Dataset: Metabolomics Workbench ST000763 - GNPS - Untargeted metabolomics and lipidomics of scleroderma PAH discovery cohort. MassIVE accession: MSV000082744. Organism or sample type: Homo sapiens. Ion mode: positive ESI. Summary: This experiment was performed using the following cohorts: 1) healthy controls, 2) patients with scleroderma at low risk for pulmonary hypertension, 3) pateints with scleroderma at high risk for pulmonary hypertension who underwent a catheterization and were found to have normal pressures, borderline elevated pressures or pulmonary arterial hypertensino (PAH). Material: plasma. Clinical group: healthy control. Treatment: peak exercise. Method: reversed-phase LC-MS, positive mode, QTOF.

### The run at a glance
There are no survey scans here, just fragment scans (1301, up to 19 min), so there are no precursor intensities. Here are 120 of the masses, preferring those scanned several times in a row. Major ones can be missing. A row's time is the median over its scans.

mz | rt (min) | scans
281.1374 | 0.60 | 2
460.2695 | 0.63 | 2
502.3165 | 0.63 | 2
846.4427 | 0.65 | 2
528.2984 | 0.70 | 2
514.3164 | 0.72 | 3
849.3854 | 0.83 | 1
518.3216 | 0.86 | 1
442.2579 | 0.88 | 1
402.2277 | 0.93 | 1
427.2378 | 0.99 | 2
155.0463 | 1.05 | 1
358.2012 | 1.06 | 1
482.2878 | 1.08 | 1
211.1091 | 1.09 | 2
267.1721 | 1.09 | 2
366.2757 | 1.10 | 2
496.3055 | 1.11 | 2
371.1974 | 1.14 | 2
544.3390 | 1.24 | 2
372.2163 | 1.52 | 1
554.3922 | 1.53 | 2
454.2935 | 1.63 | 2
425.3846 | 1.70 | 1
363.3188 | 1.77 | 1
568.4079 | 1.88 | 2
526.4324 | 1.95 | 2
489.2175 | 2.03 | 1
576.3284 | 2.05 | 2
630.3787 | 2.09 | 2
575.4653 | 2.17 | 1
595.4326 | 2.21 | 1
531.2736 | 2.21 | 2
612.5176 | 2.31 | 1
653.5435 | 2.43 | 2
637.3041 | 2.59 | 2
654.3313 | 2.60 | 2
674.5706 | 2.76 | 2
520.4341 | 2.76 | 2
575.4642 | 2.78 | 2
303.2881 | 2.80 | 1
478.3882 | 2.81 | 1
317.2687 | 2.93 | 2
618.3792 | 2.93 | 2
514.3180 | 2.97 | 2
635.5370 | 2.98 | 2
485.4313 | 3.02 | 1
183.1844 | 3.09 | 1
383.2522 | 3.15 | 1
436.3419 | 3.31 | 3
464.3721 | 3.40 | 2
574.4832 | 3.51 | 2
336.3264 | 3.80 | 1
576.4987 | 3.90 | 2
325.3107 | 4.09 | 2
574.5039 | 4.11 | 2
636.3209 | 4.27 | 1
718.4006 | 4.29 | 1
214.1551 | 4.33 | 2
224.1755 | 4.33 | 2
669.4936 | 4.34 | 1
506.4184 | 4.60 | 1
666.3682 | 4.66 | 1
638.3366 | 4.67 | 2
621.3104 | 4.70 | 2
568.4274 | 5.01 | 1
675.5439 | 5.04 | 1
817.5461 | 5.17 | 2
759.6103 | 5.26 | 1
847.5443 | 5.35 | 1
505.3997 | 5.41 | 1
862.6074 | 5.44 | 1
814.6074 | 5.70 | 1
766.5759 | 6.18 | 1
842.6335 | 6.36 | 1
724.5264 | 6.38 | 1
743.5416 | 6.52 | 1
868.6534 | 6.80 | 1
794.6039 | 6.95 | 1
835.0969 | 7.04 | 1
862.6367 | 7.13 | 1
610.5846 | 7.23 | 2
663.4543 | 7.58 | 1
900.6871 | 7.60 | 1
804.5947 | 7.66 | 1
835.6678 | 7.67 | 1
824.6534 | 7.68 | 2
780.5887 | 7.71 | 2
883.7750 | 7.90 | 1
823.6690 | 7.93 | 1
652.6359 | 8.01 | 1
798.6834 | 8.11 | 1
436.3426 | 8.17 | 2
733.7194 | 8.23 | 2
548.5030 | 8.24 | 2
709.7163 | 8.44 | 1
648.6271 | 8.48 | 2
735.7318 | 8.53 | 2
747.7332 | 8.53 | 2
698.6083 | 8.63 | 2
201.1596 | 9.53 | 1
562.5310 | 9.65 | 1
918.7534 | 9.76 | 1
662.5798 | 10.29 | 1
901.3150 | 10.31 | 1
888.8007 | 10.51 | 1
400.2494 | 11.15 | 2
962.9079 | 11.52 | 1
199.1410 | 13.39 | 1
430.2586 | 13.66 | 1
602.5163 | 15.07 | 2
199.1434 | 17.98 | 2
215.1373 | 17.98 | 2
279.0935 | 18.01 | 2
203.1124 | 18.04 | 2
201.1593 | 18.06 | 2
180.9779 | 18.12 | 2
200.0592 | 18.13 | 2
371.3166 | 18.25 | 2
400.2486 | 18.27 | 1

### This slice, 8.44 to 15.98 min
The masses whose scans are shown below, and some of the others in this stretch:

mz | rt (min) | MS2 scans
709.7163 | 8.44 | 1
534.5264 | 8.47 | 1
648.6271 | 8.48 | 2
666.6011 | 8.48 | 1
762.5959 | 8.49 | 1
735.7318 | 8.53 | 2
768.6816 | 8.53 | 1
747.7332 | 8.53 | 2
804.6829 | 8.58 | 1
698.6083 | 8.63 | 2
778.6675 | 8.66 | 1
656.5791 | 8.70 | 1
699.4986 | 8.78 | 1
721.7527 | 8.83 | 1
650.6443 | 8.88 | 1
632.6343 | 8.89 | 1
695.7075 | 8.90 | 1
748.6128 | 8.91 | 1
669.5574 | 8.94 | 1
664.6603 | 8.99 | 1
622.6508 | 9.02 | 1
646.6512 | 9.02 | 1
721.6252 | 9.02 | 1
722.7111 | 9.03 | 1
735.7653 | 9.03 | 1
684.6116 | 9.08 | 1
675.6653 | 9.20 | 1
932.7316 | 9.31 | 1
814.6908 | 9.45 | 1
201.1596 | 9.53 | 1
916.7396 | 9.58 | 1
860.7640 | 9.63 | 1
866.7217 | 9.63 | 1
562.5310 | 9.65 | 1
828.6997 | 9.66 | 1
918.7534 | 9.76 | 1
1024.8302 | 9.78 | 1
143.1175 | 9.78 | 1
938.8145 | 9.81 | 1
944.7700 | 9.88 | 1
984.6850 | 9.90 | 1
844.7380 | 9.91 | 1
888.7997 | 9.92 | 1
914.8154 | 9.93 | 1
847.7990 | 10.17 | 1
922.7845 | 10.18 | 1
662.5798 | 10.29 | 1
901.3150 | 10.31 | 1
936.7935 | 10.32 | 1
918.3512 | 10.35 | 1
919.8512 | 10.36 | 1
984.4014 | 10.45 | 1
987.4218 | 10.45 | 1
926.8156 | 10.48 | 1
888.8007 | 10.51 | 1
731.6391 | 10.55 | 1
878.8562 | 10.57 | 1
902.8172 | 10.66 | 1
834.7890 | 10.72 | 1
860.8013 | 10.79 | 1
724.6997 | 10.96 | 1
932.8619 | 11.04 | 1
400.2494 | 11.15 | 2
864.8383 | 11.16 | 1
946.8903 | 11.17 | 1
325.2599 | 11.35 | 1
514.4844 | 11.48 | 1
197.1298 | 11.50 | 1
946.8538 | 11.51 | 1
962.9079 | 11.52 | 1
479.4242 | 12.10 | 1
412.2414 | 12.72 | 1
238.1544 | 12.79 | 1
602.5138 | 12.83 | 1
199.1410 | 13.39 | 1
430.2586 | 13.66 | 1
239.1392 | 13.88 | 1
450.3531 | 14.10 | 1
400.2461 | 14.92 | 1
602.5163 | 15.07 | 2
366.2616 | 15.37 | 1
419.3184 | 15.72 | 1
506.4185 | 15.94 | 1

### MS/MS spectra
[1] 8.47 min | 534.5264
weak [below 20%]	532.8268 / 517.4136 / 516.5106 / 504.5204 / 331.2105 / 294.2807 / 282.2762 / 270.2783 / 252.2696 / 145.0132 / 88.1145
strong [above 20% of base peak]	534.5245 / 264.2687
[M+H-H2O]+ of Cer 18:1;O2/17:0, C35H69NO3 (rule-based lipid annotation).
Peaks:
- 534.5245: C35H68NO2+ precursor
- 294.2807: C19H36NO+
- 264.2687: C18H34N+
- 252.2696: C17H34N+

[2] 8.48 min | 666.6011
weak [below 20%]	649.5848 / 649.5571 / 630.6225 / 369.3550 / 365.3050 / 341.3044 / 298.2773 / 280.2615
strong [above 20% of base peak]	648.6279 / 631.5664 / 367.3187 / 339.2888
DG 18:1_20:1, C41H76O5, [M+NH4]+; diacylglycerol by its class-specific fragments.
Peaks:
- 631.5664: C41H75O4+ loss of H2O + NH3
- 365.3050: C23H41O3+
- 341.3044: C21H41O3+
- 339.2888: C21H39O3+

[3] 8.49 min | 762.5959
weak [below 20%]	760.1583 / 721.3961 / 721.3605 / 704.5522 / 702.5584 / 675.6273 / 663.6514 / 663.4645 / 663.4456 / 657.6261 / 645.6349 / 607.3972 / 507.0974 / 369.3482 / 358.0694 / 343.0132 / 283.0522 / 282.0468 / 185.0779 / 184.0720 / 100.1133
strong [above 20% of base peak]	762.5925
Lipid: PC 34:0 (C42H84NO8P, [M+H]+). Only the total of carbons and double bonds is known.

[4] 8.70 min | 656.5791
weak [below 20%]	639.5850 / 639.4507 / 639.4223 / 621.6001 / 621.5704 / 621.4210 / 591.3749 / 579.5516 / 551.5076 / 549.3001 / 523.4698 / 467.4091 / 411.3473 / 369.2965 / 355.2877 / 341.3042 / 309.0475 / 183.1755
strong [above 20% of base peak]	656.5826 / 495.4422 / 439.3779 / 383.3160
Level 3: TG 36:0 | C39H74O6 | [M+NH4]+. Only the total of carbons and double bonds is known.
Peaks:
- 656.5826: C39H78NO6+ precursor
- 523.4698: C33H63O4+
- 495.4422: C31H59O4+
- 467.4091: C29H55O4+
- 439.3779: C27H51O4+
- 411.3473: C25H47O4+
- 383.3160: C23H43O4+

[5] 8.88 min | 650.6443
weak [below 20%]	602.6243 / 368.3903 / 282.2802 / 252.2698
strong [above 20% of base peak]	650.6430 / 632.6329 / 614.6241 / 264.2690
The fragments point to ceramide: Cer 18:1;O2/24:0, C42H83NO3, [M+H]+.
Peaks:
- 650.6430: C42H84NO3+ precursor
- 632.6329: C42H82NO2+ loss of H2O
- 614.6241: C42H80NO+ loss of 2 H2O
- 602.6243: C41H80NO+ loss of CH4O2
- 368.3903: C24H50NO+
- 282.2802: C18H36NO+
- 264.2690: C18H34N+
- 252.2698: C17H34N+

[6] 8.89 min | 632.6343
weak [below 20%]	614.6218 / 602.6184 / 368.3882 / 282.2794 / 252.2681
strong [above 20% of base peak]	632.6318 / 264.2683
Comes out with scan 5, and together they fit one molecule, C42H83NO3, as [M+H]+ there and [M+H-H2O]+ here. So this ion is probably C42H82NO2+.
Peaks:
- 632.6318: C42H82NO2+ precursor
- 614.6218: C42H80NO+ loss of H2O
- 282.2794: C18H36NO+
- 264.2683: C18H34N+
- 252.2681: C17H34N+

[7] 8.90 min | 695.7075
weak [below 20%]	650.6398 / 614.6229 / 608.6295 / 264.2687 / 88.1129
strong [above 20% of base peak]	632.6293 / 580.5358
Likely inorganic or metal-containing ion. A better scan would help confirm this. (p = 0.78)

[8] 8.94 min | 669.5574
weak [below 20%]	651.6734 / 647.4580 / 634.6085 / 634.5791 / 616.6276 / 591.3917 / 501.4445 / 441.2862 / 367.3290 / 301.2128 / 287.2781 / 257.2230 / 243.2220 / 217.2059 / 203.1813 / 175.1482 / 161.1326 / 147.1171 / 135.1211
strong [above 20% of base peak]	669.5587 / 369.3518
Likely formula C47H72O2 ([M+H]+, ion C47H73O2+). A better scan would help confirm this. (p = 0.72).
Peaks:
- 669.5587: C47H73O2+ precursor
- 369.3518: C27H45+
- 175.1482: C13H19+
Possible structures for C47H72O2 [M+H]+ (probability):
- CC(C=CC1=C(C)CCCC1(C)C)=CC=CC(C)=CC(=O)OC1CCC2(C)C(=CCC3C2CCC2(C)C(C(C)CCCC(C)C)CCC32)C1: 18%
- CC(C=CC1=C(C)CCCC1(C)C)=CC=CC(C)=CC(=O)OC1CCC2(C)C(=CCC3C4CC(C(C)CCCC(C)C)CC4(C)CCC32)C1: 8%
- none of these: 74%

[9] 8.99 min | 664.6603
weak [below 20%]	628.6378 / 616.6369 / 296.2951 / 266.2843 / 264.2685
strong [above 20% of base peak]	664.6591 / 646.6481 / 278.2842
Likely formula C43H85NO3 ([M+H]+, ion C43H86NO3+). (p = 0.99). Likely class: Sphingolipids.
Peaks:
- 664.6591: C43H86NO3+ precursor
- 646.6481: C43H84NO2+ loss of H2O
- 628.6378: C43H82NO+ loss of 2 H2O
- 296.2951: C19H38NO+
- 278.2842: C19H36N+
- 266.2843: C18H36N+
- 264.2685: C18H34N+

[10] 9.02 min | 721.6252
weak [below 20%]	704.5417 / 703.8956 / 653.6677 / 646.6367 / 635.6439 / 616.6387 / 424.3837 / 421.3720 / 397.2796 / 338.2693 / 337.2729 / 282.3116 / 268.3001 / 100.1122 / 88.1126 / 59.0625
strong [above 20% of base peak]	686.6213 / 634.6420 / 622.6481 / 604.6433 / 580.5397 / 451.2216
Best ion formula, uncertain: C47H81N2O3+. This ion alone may not settle the call.

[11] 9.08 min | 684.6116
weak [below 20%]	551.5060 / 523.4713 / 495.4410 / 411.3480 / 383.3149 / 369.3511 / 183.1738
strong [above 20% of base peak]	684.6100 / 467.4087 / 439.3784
Lipid: TG 38:0 (C41H78O6, [M+NH4]+). Only the total of carbons and double bonds is known.
Peaks:
- 684.6100: C41H82NO6+ precursor
- 523.4713: C33H63O4+
- 495.4410: C31H59O4+
- 467.4087: C29H55O4+
- 439.3784: C27H51O4+
- 411.3480: C25H47O4+
- 383.3149: C23H43O4+

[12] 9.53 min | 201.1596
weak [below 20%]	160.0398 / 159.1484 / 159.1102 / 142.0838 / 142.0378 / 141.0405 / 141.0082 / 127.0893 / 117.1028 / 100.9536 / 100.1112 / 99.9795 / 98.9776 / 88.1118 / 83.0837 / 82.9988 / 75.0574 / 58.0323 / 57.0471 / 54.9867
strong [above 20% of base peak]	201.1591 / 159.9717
Best ion formula, uncertain: C10H21N2O2+.

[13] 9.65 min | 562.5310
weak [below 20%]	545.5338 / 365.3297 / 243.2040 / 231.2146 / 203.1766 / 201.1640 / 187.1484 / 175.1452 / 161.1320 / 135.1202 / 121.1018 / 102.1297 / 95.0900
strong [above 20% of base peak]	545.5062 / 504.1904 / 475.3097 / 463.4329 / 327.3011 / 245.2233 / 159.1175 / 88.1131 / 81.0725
Neutral losses: NH3 to 545.5062. Formula candidates: C35H68N3O2+, score 0.61. Assuming C35H68N3O2+: fragment formulas: 545.5062 C35H65N2O2+, 327.3011 C19H39N2O2+, 245.2233 C13H29N2O2+, 203.1766 C10H23N2O2+, 201.1640 C15H21+, 187.1484 C14H19+, 175.1452 C8H19N2O2+, 161.1320 C12H17+, 159.1175 C12H15+, 121.1018 C9H13+, 88.1131 C5H14N+. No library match.

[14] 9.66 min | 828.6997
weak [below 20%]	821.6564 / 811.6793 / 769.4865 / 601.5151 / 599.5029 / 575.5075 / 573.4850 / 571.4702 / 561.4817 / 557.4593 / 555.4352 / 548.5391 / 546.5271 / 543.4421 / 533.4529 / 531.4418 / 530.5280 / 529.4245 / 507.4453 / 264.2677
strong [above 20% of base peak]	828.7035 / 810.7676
Best ion formula, uncertain: C52H94NO6+. (p = 0.87).
Peaks:
- 828.7035: C52H94NO6+ precursor
- 811.6793: C52H91O6+ loss of NH3
- 599.5029: C39H67O4+
- 575.5075: C37H67O4+
- 573.4850: C37H65O4+
- 571.4702: C37H63O4+
- 557.4593: C36H61O4+
- 548.5391: C36H70NO2+
- 546.5271: C36H68NO2+
- 543.4421: C35H59O4+
- 531.4418: C34H59O4+
- 530.5280: C36H68NO+
- 529.4245: C34H57O4+
- 264.2677: C18H34N+

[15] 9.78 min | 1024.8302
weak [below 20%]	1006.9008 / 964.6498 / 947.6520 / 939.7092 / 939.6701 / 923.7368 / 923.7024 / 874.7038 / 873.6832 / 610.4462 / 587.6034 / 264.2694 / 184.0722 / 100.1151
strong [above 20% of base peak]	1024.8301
Best ion formula, uncertain: C65H111NNaO6+. This ion alone may not settle the call.

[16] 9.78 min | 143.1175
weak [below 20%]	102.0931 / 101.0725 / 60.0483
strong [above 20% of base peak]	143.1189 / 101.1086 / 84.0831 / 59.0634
Best ion formula, uncertain: C7H15N2O+. The call may need more than this one scan.

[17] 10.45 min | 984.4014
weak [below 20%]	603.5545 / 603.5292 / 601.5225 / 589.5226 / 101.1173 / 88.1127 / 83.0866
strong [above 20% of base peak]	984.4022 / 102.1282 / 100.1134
By mass alone: 102.1282 C6H16N+, 88.1127 C5H14N+. Formula: undetermined. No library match.

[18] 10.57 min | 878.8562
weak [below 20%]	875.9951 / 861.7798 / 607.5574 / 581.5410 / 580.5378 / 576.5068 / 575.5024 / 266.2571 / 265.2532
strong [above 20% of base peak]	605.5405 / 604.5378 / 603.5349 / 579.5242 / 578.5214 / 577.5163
Best ion formula, uncertain: C56H112NO5+.

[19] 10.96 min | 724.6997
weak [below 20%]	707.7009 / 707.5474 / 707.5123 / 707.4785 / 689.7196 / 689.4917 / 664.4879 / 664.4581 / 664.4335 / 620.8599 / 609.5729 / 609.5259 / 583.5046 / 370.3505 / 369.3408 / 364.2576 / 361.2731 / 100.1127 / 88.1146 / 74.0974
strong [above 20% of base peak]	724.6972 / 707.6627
By mass alone: 100.1127 C6H14N+, 74.0974 C4H12N+. Formula: undetermined. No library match.

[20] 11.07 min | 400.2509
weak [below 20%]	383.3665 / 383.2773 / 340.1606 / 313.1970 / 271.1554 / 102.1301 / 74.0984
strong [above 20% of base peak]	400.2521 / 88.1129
By mass alone: 88.1129 C5H14N+. Formula candidates: C21H38NO4S+, score 0.09. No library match.

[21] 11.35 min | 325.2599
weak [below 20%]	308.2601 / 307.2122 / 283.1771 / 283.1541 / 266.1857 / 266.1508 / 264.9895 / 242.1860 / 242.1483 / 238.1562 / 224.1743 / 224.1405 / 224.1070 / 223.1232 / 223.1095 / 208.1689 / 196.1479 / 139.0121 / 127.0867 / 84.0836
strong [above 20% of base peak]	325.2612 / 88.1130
By mass alone: 88.1130 C5H14N+. Formula candidates: C17H33N4O2+, score 0.12. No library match.

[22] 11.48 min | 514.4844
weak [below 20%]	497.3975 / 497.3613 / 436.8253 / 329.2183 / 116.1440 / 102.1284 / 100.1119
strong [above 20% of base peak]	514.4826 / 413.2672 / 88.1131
By mass alone: 116.1440 C7H18N+, 100.1119 C6H14N+, 88.1131 C5H14N+. Formula: undetermined. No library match.

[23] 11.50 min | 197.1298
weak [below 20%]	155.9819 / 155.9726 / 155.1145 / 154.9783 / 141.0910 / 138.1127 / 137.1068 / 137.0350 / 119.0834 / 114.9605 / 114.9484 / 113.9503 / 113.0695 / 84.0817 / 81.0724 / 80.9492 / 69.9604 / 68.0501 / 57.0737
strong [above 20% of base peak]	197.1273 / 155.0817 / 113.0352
Neutral losses: C6H6 to 119.0834. By mass alone: 137.1068 C8H13N2+, 84.0817 C5H10N+, 68.0501 C4H6N+. Formula: undetermined. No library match.

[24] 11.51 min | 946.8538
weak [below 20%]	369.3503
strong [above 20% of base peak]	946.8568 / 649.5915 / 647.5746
Best ion formula, uncertain: C63H112NO4+. (p = 0.64).
Peaks:
- 946.8568: C63H112NO4+ precursor
- 649.5915: C45H77O2+
- 647.5746: C45H75O2+
Possible structures for C63H108O4 [M+NH4]+ (probability):
- CCCCCC=CCC=CCCCCCCCC(=O)OC(CC=CCCCCCCCC(=O)OC1CCC2(C)C(=CCC3C2CCC2(C)C(C(C)CCCC(C)C)CCC32)C1)CCCCCC (in silico): 20%
- none of these: 80%

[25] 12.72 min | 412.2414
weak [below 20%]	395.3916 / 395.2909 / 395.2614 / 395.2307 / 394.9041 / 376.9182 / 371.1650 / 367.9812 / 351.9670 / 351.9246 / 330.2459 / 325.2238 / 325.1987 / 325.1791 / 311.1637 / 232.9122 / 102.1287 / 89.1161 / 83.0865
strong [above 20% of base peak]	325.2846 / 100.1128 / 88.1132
By mass alone: 102.1287 C6H16N+, 100.1128 C6H14N+, 83.0865 C6H11+. Formula: undetermined. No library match.

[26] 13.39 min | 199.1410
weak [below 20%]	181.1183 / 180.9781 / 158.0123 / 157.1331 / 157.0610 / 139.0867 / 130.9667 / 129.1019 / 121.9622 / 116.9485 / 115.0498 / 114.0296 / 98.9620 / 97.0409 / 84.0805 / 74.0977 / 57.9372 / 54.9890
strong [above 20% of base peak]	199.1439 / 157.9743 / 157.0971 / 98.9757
Formula: undetermined. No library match.

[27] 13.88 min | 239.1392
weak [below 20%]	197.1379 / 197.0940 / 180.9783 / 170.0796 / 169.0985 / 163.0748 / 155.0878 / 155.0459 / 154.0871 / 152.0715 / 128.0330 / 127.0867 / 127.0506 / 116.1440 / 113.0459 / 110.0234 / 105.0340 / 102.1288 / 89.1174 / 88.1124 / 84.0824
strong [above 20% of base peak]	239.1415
By mass alone: 154.0871 C8H12NO2+, 152.0715 C8H10NO2+, 116.1440 C7H18N+, 110.0234 C5H4NO2+, 102.1288 C6H16N+, 88.1124 C5H14N+. Formula: undetermined. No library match.

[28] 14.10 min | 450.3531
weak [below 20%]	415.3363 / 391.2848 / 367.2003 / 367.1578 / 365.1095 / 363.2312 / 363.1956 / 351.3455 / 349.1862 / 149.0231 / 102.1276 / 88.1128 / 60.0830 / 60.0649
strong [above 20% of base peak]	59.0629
By mass alone: 102.1276 C6H16N+, 88.1128 C5H14N+. Formula: undetermined. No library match.

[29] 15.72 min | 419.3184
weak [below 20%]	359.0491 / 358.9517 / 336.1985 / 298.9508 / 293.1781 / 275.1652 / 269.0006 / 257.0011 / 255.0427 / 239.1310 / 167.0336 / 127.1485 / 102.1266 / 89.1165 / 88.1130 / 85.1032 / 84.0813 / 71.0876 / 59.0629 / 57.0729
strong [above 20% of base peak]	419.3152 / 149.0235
By mass alone: 127.1485 C9H19+, 88.1130 C5H14N+. Formula: undetermined. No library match.

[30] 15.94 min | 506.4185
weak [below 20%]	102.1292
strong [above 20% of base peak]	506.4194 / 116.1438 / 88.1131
Formula candidates: C31H56NO4+, score 0.75. Assuming C31H56NO4+: fragment formulas: 116.1438 C7H18N+, 88.1131 C5H14N+. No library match.

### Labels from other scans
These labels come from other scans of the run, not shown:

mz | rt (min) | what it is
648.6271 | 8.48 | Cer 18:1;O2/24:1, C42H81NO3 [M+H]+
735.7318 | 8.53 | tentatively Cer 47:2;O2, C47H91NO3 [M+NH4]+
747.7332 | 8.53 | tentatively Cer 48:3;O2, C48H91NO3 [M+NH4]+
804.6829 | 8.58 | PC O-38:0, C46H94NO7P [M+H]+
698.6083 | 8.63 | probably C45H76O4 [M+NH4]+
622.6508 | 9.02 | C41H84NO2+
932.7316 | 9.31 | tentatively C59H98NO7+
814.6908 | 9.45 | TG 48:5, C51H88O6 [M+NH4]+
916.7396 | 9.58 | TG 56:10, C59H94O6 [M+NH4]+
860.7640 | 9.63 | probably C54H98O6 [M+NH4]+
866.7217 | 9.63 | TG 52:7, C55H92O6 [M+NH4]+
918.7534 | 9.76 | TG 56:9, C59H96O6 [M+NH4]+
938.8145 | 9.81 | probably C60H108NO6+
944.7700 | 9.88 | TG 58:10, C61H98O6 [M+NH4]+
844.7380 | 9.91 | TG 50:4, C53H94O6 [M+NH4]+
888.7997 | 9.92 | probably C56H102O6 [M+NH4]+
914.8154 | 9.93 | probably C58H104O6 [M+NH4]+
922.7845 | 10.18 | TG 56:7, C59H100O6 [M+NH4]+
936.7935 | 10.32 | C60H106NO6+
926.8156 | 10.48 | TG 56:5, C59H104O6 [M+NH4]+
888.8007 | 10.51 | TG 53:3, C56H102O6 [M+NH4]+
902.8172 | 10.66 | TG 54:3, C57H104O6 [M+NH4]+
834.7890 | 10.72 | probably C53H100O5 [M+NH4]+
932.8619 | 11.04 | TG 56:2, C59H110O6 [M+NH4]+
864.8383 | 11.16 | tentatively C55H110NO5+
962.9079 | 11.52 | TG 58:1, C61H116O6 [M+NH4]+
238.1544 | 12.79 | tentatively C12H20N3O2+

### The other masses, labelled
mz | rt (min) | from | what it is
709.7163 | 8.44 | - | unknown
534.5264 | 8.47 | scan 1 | Cer 18:1;O2/17:0, C35H69NO3 [M+H-H2O]+
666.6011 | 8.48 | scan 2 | DG 18:1_20:1, C41H76O5 [M+NH4]+
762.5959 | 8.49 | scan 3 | PC 34:0, C42H84NO8P [M+H]+
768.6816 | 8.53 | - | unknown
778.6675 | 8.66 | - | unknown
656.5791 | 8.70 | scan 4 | TG 36:0, C39H74O6 [M+NH4]+
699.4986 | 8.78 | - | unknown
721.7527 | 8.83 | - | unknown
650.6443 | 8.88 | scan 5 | Cer 18:1;O2/24:0, C42H83NO3 [M+H]+
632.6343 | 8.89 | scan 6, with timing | probably [M+H-H2O]+ of the molecule that gives 650.6443 (Cer 18:1;O2/24:0)
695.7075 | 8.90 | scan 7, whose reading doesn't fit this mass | unknown
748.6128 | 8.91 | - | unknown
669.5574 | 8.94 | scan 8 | probably C47H72O2 [M+H]+
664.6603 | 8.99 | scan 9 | probably C43H85NO3 [M+H]+
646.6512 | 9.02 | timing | probably [M+H-H2O]+ of the molecule that gives 664.6603 (C43H85NO3)
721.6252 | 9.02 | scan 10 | tentatively C47H81N2O3+
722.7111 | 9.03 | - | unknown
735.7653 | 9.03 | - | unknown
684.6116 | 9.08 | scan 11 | TG 38:0, C41H78O6 [M+NH4]+
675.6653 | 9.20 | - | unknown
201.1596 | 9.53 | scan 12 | tentatively C10H21N2O2+
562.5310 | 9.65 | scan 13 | unknown
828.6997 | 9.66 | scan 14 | tentatively C52H94NO6+
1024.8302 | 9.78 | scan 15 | tentatively C65H111NNaO6+
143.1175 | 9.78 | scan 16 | tentatively C7H15N2O+
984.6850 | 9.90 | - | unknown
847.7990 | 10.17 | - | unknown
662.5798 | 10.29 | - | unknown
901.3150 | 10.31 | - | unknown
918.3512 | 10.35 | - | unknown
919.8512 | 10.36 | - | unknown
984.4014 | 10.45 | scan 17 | unknown
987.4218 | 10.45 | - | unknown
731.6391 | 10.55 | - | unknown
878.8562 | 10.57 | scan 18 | tentatively C56H112NO5+
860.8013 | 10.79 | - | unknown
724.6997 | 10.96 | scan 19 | unknown
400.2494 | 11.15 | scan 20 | unknown
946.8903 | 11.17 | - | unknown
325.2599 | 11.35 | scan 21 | unknown
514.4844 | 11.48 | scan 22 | unknown
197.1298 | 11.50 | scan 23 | unknown
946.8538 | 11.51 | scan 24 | tentatively C63H112NO4+
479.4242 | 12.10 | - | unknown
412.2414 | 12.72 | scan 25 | unknown
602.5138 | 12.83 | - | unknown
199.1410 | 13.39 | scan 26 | unknown
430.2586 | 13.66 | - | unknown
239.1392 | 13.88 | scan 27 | unknown
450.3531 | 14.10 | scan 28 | unknown
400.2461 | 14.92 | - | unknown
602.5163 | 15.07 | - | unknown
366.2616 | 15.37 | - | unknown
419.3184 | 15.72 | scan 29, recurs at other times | unknown (perhaps background, or a peak's tail)
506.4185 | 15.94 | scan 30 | unknown

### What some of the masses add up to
- At 8.88 min, 2 masses probably come from one molecule, Cer 18:1;O2/24:0 (C42H83NO3): 650.6443 [M+H]+ and 632.6343 [M+H-H2O]+.
- At 8.99 min, 2 masses probably come from one molecule, C43H85NO3: 664.6603 [M+H]+ and 646.6512 [M+H-H2O]+.